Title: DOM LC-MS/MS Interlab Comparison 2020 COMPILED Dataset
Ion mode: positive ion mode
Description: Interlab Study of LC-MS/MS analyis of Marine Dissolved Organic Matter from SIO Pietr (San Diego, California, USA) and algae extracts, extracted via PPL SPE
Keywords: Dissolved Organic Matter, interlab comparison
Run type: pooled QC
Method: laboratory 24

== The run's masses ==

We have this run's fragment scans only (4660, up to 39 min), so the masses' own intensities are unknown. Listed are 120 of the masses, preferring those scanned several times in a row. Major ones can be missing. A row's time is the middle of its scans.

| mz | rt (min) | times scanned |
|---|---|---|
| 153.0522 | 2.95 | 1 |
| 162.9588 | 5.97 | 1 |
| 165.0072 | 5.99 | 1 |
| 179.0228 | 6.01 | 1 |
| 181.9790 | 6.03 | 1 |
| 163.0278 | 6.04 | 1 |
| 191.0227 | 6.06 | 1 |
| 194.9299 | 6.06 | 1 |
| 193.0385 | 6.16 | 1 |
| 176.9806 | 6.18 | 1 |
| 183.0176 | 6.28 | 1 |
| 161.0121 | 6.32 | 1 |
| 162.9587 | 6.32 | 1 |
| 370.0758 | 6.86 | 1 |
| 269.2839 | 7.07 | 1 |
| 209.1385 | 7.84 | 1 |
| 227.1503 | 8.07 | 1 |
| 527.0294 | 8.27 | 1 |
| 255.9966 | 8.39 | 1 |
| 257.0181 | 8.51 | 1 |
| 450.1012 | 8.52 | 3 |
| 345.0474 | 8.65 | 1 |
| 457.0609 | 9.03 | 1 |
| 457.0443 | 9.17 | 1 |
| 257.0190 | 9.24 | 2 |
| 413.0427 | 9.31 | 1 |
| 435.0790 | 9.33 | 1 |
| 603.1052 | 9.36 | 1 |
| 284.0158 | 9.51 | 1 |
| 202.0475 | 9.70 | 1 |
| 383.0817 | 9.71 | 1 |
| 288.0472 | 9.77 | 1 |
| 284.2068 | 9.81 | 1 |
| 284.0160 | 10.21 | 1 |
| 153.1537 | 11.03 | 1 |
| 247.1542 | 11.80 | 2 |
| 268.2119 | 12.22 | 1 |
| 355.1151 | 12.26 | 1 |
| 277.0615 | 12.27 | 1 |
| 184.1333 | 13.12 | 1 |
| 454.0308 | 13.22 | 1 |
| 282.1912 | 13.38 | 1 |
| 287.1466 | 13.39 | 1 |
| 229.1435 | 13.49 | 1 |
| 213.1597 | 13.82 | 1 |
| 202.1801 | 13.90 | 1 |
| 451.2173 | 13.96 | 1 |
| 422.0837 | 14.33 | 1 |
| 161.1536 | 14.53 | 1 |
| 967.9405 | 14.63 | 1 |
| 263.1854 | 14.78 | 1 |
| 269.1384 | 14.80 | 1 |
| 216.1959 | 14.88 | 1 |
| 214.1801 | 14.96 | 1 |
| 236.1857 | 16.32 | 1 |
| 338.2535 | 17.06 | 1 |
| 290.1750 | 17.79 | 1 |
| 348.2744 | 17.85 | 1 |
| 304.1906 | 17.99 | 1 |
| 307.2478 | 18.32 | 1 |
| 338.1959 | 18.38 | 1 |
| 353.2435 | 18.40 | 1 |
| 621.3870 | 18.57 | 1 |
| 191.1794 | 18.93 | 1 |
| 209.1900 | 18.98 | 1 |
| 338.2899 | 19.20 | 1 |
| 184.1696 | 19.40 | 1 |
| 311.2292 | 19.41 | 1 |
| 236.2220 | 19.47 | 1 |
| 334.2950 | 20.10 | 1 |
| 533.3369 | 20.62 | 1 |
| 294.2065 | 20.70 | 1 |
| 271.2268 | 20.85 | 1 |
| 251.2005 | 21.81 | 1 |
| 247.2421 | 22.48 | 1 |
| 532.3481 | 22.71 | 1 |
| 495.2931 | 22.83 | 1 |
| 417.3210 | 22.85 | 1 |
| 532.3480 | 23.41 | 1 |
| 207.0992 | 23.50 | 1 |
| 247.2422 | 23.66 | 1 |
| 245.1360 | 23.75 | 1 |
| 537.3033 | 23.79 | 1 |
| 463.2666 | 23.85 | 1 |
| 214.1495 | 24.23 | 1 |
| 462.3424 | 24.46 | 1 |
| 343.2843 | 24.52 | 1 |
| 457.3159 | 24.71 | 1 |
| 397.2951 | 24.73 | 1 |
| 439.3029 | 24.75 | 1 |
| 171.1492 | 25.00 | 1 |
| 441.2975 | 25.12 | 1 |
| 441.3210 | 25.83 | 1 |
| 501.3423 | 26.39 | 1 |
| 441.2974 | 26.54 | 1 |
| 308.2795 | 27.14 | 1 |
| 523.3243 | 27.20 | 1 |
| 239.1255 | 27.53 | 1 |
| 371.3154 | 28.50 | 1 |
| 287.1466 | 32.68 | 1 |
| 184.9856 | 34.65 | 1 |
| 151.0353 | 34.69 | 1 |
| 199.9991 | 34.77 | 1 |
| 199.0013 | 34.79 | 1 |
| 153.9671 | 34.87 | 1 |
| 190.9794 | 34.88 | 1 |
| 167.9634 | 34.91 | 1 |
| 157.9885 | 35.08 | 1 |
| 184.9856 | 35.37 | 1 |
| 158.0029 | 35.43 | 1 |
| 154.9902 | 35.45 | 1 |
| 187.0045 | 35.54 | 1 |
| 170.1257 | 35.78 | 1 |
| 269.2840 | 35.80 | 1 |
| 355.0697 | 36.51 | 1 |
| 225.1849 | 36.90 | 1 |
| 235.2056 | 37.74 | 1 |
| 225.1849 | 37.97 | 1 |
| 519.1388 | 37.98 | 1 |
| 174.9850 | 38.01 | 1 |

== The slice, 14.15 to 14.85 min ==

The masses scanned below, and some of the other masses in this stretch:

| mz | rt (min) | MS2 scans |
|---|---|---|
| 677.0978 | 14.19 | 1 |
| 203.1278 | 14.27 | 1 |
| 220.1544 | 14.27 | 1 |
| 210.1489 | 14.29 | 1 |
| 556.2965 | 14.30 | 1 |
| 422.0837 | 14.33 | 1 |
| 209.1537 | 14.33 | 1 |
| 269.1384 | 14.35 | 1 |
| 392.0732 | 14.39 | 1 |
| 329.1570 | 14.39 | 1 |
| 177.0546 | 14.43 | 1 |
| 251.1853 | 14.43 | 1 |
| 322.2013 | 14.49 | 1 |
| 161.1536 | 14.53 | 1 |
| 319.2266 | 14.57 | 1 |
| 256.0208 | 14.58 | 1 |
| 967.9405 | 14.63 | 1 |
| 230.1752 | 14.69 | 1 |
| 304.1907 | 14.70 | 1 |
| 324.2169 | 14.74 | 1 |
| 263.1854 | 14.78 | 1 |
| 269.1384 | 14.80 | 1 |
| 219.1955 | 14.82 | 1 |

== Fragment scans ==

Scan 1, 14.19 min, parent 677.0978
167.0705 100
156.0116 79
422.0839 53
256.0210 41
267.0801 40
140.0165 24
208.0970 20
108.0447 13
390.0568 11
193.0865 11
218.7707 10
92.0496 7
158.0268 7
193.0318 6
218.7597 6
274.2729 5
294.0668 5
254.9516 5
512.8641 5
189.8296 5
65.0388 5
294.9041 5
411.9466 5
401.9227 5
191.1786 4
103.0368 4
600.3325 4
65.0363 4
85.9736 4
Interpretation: Small ions: 167.0705 C9H11O3+, 108.0447 C6H6NO+, 92.0496 C6H6N+. No confident formula. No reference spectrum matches.

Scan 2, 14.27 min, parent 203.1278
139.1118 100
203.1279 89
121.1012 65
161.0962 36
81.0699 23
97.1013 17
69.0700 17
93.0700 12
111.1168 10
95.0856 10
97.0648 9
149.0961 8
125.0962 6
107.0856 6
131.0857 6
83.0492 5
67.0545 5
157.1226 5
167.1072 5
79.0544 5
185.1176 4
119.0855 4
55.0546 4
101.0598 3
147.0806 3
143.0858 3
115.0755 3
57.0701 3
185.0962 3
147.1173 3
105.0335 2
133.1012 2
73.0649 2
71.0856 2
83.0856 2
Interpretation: Ion formula C10H19O4+; adduct and structure open.
Peak assignments: m/z 67.0545 C5H7+; m/z 69.0700 C5H9+; m/z 79.0544 C6H7+; m/z 81.0699 C6H9+; m/z 83.0492 C5H7O+; m/z 93.0700 C7H9+; m/z 95.0856 C7H11+; m/z 97.0648 C6H9O+; m/z 97.1013 C7H13+; m/z 107.0856 C8H11+; m/z 111.1168 C8H15+; m/z 121.1012 C9H13+; m/z 125.0962 C8H13O+; m/z 131.0857 C10H11+; m/z 139.1118 C9H15O+; m/z 149.0961 C10H13O+; m/z 157.1226 C9H17O2+; m/z 167.1072 C10H15O2+; m/z 185.1176 C10H17O3+; m/z 203.1279 precursor

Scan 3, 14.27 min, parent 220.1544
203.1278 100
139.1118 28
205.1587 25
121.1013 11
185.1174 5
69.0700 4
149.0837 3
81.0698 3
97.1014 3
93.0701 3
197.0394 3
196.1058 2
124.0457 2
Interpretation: [M+NH4]+ of C10H18O4; best candidate, uncertain: Sebacic acid, O=C(O)CCCCCCCCC(=O)O.
Peak assignments: m/z 69.0700 C5H9+; m/z 121.1013 C9H13+; m/z 139.1118 C9H15O+; m/z 185.1174 C10H17O3+; m/z 203.1278 C10H19O4+
Possible structures for C10H18O4 [M+NH4]+ (probability): 0.51 Sebacic acid, O=C(O)CCCCCCCCC(=O)O; 0.49 other

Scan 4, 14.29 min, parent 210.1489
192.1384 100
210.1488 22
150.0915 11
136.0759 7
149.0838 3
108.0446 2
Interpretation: C12H20NO2+; most likely C12H19NO2 as [M+H]+. No structure assigned.
Peak assignments: m/z 136.0759 C8H10NO+; m/z 150.0915 C9H12NO+; m/z 192.1384 C12H18NO+; m/z 210.1488 precursor

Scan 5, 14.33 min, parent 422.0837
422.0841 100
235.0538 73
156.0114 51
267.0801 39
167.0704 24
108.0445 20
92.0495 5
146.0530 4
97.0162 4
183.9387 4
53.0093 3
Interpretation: C18H20N3O5S2+; most likely C18H19N3O5S2 as [M+H]+. No structure assigned.
Peak assignments: m/z 92.0495 C6H6N+; m/z 108.0445 C6H6NO+; m/z 156.0114 C6H6NO2S+; m/z 167.0704 C9H11O3+; m/z 235.0538 C11H11N2O2S+; m/z 267.0801 C12H15N2O3S+; m/z 422.0841 precursor

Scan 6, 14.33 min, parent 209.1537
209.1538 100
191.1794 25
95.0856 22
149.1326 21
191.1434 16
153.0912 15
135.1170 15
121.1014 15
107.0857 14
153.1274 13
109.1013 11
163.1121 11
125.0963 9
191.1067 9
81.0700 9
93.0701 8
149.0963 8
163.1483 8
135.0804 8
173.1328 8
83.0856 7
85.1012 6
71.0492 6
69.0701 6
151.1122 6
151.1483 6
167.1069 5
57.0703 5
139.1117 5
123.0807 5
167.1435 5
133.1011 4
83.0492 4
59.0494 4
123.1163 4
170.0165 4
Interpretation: Ion formula C13H21O2+; adduct and structure open.
Peak assignments: m/z 57.0703 C4H9+; m/z 59.0494 C3H7O+; m/z 69.0701 C5H9+; m/z 71.0492 C4H7O+; m/z 81.0700 C6H9+; m/z 83.0492 C5H7O+; m/z 83.0856 C6H11+; m/z 85.1012 C6H13+; m/z 93.0701 C7H9+; m/z 95.0856 C7H11+; m/z 107.0857 C8H11+; m/z 109.1013 C8H13+; m/z 121.1014 C9H13+; m/z 123.0807 C8H11O+; m/z 123.1163 C9H15+; m/z 125.0963 C8H13O+; m/z 133.1011 C10H13+; m/z 135.0804 C9H11O+; m/z 135.1170 C10H15+; m/z 139.1117 C9H15O+; m/z 149.0963 C10H13O+; m/z 149.1326 C11H17+; m/z 151.1122 C10H15O+; m/z 151.1483 C11H19+; m/z 153.0912 C9H13O2+; m/z 153.1274 C10H17O+; m/z 163.1121 C11H15O+; m/z 163.1483 C12H19+; m/z 167.1069 C10H15O2+; m/z 167.1435 C11H19O+; m/z 173.1328 C13H17+; m/z 191.1434 C13H19O+; m/z 209.1538 precursor

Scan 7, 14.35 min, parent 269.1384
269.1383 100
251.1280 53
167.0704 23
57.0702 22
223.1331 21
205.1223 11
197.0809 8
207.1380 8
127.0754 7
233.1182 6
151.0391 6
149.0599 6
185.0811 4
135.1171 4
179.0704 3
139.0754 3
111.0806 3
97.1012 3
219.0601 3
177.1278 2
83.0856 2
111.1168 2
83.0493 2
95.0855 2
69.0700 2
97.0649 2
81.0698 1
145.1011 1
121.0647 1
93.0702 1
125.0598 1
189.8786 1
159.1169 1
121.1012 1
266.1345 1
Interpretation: Ion formula C14H21O5+; adduct and structure open.
Peak assignments: m/z 57.0702 C4H9+; m/z 97.1012 C7H13+; m/z 111.0806 C7H11O+; m/z 127.0754 C7H11O2+; m/z 135.1171 C10H15+; m/z 139.0754 C8H11O2+; m/z 149.0599 C9H9O2+; m/z 151.0391 C8H7O3+; m/z 167.0704 C9H11O3+; m/z 177.1278 C12H17O+; m/z 179.0704 C10H11O3+; m/z 185.0811 C9H13O4+; m/z 197.0809 C10H13O4+; m/z 205.1223 C13H17O2+; m/z 207.1380 C13H19O2+; m/z 223.1331 C13H19O3+; m/z 233.1182 C14H17O3+; m/z 251.1280 C14H19O4+; m/z 269.1383 precursor

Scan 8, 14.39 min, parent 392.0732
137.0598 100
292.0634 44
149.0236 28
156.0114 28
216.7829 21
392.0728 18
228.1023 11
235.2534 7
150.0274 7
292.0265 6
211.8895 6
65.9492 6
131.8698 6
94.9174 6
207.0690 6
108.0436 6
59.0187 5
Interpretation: [M+H]+ of C17H17N3O4S2; a weak lead is COc1cccc(CNc2ccc(S(=O)(=O)Nc3nccs3)cc2)c1O or something close to it. Class: Benzene and substituted derivatives.
Peak assignments: m/z 108.0436 C6H6NO+; m/z 137.0598 C8H9O2+; m/z 149.0236 C8H5O3+; m/z 156.0114 C6H6NO2S+; m/z 228.1023 C14H14NO2+; m/z 292.0634 C14H14NO4S+; m/z 392.0728 precursor
Possible structures for C17H17N3O4S2 [M+H]+ (probability): 0.26 COc1cccc(CNc2ccc(S(=O)(=O)Nc3nccs3)cc2)c1O; 0.07 COc1cc(CNc2ccc(S(=O)(=O)Nc3nccs3)cc2)ccc1O (in silico); 0.67 other

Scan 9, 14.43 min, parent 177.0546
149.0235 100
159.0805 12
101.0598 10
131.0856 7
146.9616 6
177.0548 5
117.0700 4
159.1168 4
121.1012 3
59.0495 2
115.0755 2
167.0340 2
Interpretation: [M+H-H2O]+ of C10H10O4; a weak lead is Monoethyl phthalate, CCOC(=O)c1ccccc1C(=O)O or something close to it.
Peak assignments: m/z 149.0235 C8H5O3+; m/z 177.0548 precursor
Possible structures for C10H10O4 [M+H-H2O]+ (probability): 0.27 Monoethyl phthalate, CCOC(=O)c1ccccc1C(=O)O; 0.73 other

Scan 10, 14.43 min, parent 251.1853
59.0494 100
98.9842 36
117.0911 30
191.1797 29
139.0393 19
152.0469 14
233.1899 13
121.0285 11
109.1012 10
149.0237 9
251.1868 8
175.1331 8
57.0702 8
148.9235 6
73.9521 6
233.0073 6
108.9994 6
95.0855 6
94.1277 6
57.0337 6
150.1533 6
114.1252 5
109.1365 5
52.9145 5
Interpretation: [M+H]+ of C12H26O5; a weak lead is Tetrapropylene glycol, CC(O)COC(C)COC(C)COC(C)CO or something close to it.
Peak assignments: m/z 57.0337 C3H5O+; m/z 57.0702 C4H9+; m/z 59.0494 C3H7O+; m/z 95.0855 C7H11+; m/z 109.1012 C8H13+; m/z 117.0911 C6H13O2+; m/z 175.1331 C9H19O3+; m/z 251.1868 precursor
Possible structures for C12H26O5 [M+H]+ (probability): 0.30 Tetrapropylene glycol, CC(O)COC(C)COC(C)COC(C)CO; 0.08 CC(O)COC(C)COCC(C)OCC(C)O; 0.03 CC(O)COCC(C)OC(C)COCC(C)O; 0.59 other

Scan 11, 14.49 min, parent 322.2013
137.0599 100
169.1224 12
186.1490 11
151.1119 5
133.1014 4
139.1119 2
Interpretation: Ion formula C18H28NO4+; adduct and structure open.
Peak assignments: m/z 137.0599 C8H9O2+; m/z 151.1119 C10H15O+; m/z 169.1224 C10H17O2+; m/z 186.1490 C10H20NO2+

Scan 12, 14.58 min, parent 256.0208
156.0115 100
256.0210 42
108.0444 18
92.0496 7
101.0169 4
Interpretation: [M+H]+ of C9H9N3O2S2; best candidate, uncertain: Sulfathiazole, Nc1ccc(S(=O)(=O)Nc2nccs2)cc1. Class: Benzene and substituted derivatives.
Peak assignments: m/z 92.0496 C6H6N+; m/z 101.0169 C3H5N2S+; m/z 108.0444 C6H6NO+; m/z 156.0115 C6H6NO2S+; m/z 256.0210 precursor
Possible structures for C9H9N3O2S2 [M+H]+ (probability): 0.68 Sulfathiazole, Nc1ccc(S(=O)(=O)Nc2nccs2)cc1; 0.32 other

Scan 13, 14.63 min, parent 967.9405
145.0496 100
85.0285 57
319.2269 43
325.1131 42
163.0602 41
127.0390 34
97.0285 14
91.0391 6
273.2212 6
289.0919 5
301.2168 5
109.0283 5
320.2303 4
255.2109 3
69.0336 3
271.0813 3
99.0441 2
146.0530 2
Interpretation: Small ions: 163.0602 C6H11O5+, 145.0496 C6H9O4+, 127.0390 C6H7O3+, 97.0285 C5H5O2+, 91.0391 C3H7O3+, 85.0285 C4H5O2+. No confident formula. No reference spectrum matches.

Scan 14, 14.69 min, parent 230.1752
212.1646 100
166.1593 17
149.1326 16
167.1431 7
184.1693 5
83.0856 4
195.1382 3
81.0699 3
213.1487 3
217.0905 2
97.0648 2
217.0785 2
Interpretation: C12H24NO3+; most likely C12H23NO3 as [M+H]+. No structure assigned.
Peak assignments: m/z 149.1326 C11H17+; m/z 166.1593 C11H20N+; m/z 167.1431 C11H19O+; m/z 184.1693 C11H22NO+; m/z 212.1646 C12H22NO2+
Possible structures for C12H23NO3 [M+H]+ (probability): 0.21 12-amino-12-oxododecanoic acid, NC(=O)CCCCCCCCCCC(=O)O (in silico); 0.79 other

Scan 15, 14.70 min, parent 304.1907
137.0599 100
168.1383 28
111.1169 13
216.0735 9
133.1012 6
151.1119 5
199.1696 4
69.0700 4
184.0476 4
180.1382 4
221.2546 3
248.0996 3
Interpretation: Ion formula C18H26NO3+; adduct and structure open. Class: Phenols.
Peak assignments: m/z 111.1169 C8H15+; m/z 133.1012 C10H13+; m/z 137.0599 C8H9O2+; m/z 151.1119 C10H15O+; m/z 168.1383 C10H18NO+; m/z 199.1696 C12H23O2+

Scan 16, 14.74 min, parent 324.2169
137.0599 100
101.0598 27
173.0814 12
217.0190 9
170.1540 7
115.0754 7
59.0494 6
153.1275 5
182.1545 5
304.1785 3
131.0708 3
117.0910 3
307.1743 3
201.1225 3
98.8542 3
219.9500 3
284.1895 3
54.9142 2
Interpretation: Ion formula C18H30NO4+; adduct and structure open. Class: Phenols.
Peak assignments: m/z 59.0494 C3H7O+; m/z 101.0598 C5H9O2+; m/z 115.0754 C6H11O2+; m/z 137.0599 C8H9O2+; m/z 153.1275 C10H17O+; m/z 170.1540 C10H20NO+; m/z 173.0814 C8H13O4+; m/z 182.1545 C11H20NO+

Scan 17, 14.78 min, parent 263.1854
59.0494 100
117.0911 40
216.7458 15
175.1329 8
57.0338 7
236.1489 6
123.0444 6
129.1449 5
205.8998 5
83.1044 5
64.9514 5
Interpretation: Tentative composition C13H27O5+.
Peak assignments: m/z 57.0338 C3H5O+; m/z 59.0494 C3H7O+; m/z 117.0911 C6H13O2+; m/z 123.0444 C7H7O2+; m/z 175.1329 C9H19O3+

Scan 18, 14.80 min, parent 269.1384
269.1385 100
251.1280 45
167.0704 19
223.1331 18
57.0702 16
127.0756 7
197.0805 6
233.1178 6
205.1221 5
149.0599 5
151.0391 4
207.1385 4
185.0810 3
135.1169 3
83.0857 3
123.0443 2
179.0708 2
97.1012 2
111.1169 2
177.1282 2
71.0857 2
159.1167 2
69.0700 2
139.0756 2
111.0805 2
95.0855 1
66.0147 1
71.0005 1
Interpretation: Ion formula C14H21O5+; adduct and structure open.
Peak assignments: m/z 57.0702 C4H9+; m/z 83.0857 C6H11+; m/z 97.1012 C7H13+; m/z 123.0443 C7H7O2+; m/z 127.0756 C7H11O2+; m/z 135.1169 C10H15+; m/z 149.0599 C9H9O2+; m/z 151.0391 C8H7O3+; m/z 167.0704 C9H11O3+; m/z 179.0708 C10H11O3+; m/z 185.0810 C9H13O4+; m/z 197.0805 C10H13O4+; m/z 205.1221 C13H17O2+; m/z 207.1385 C13H19O2+; m/z 223.1331 C13H19O3+; m/z 233.1178 C14H17O3+; m/z 251.1280 C14H19O4+; m/z 269.1385 precursor

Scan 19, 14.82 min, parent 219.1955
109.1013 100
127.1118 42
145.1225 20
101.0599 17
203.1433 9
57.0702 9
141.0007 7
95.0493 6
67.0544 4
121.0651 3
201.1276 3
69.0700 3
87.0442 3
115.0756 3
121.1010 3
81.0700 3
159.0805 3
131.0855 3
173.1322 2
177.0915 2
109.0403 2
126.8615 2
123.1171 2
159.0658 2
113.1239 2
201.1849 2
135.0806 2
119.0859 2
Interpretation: C12H27O3+; most likely C12H26O3 as [M+H]+. No structure assigned.
Peak assignments: m/z 57.0702 C4H9+; m/z 67.0544 C5H7+; m/z 101.0599 C5H9O2+; m/z 109.1013 C8H13+; m/z 145.1225 C8H17O2+

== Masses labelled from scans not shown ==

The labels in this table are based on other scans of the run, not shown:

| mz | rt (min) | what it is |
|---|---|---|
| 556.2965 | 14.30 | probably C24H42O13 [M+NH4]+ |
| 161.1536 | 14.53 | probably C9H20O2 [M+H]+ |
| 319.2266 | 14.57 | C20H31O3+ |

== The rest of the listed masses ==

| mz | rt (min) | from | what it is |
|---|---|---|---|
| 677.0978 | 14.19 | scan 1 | unassigned |
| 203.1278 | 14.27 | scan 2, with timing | probably [M+H]+ of the molecule that gives 220.1544 (tentatively Sebacic acid) |
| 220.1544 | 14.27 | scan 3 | tentatively Sebacic acid, C10H18O4 [M+NH4]+ |
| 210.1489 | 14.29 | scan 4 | probably C12H19NO2 [M+H]+ |
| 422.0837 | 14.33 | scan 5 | probably C18H19N3O5S2 [M+H]+ |
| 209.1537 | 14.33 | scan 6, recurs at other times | C13H21O2+ (perhaps background, or a peak's tail) |
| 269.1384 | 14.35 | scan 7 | C14H21O5+ |
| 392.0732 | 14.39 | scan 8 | tentatively COc1cccc(CNc2ccc(S(=O)(=O)Nc3nccs3)cc2)c1O or an isomer, C17H17N3O4S2 [M+H]+ |
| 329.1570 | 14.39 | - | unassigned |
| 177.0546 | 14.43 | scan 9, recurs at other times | tentatively Monoethyl phthalate or an isomer, C10H10O4 [M+H-H2O]+, usually a lab contaminant (perhaps background, or a peak's tail) |
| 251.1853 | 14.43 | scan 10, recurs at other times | tentatively Tetrapropylene glycol or an isomer, C12H26O5 [M+H]+, usually a lab contaminant (perhaps background, or a peak's tail) |
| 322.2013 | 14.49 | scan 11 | C18H28NO4+ |
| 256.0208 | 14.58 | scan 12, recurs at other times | tentatively Sulfathiazole, C9H9N3O2S2 [M+H]+, often an added standard (perhaps background, or a peak's tail) |
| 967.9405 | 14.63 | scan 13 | unassigned |
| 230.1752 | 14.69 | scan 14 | probably C12H23NO3 [M+H]+ |
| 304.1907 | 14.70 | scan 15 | C18H26NO3+ |
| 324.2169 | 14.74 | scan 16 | C18H30NO4+ |
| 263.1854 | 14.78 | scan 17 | tentatively C13H27O5+ |
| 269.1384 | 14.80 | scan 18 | C14H21O5+ |
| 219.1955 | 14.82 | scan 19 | probably C12H26O3 [M+H]+ |

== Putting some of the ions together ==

- At 14.27 min, 2 masses probably come from one molecule, tentatively Sebacic acid (C10H18O4): 220.1544 [M+NH4]+ and 203.1278 [M+H]+.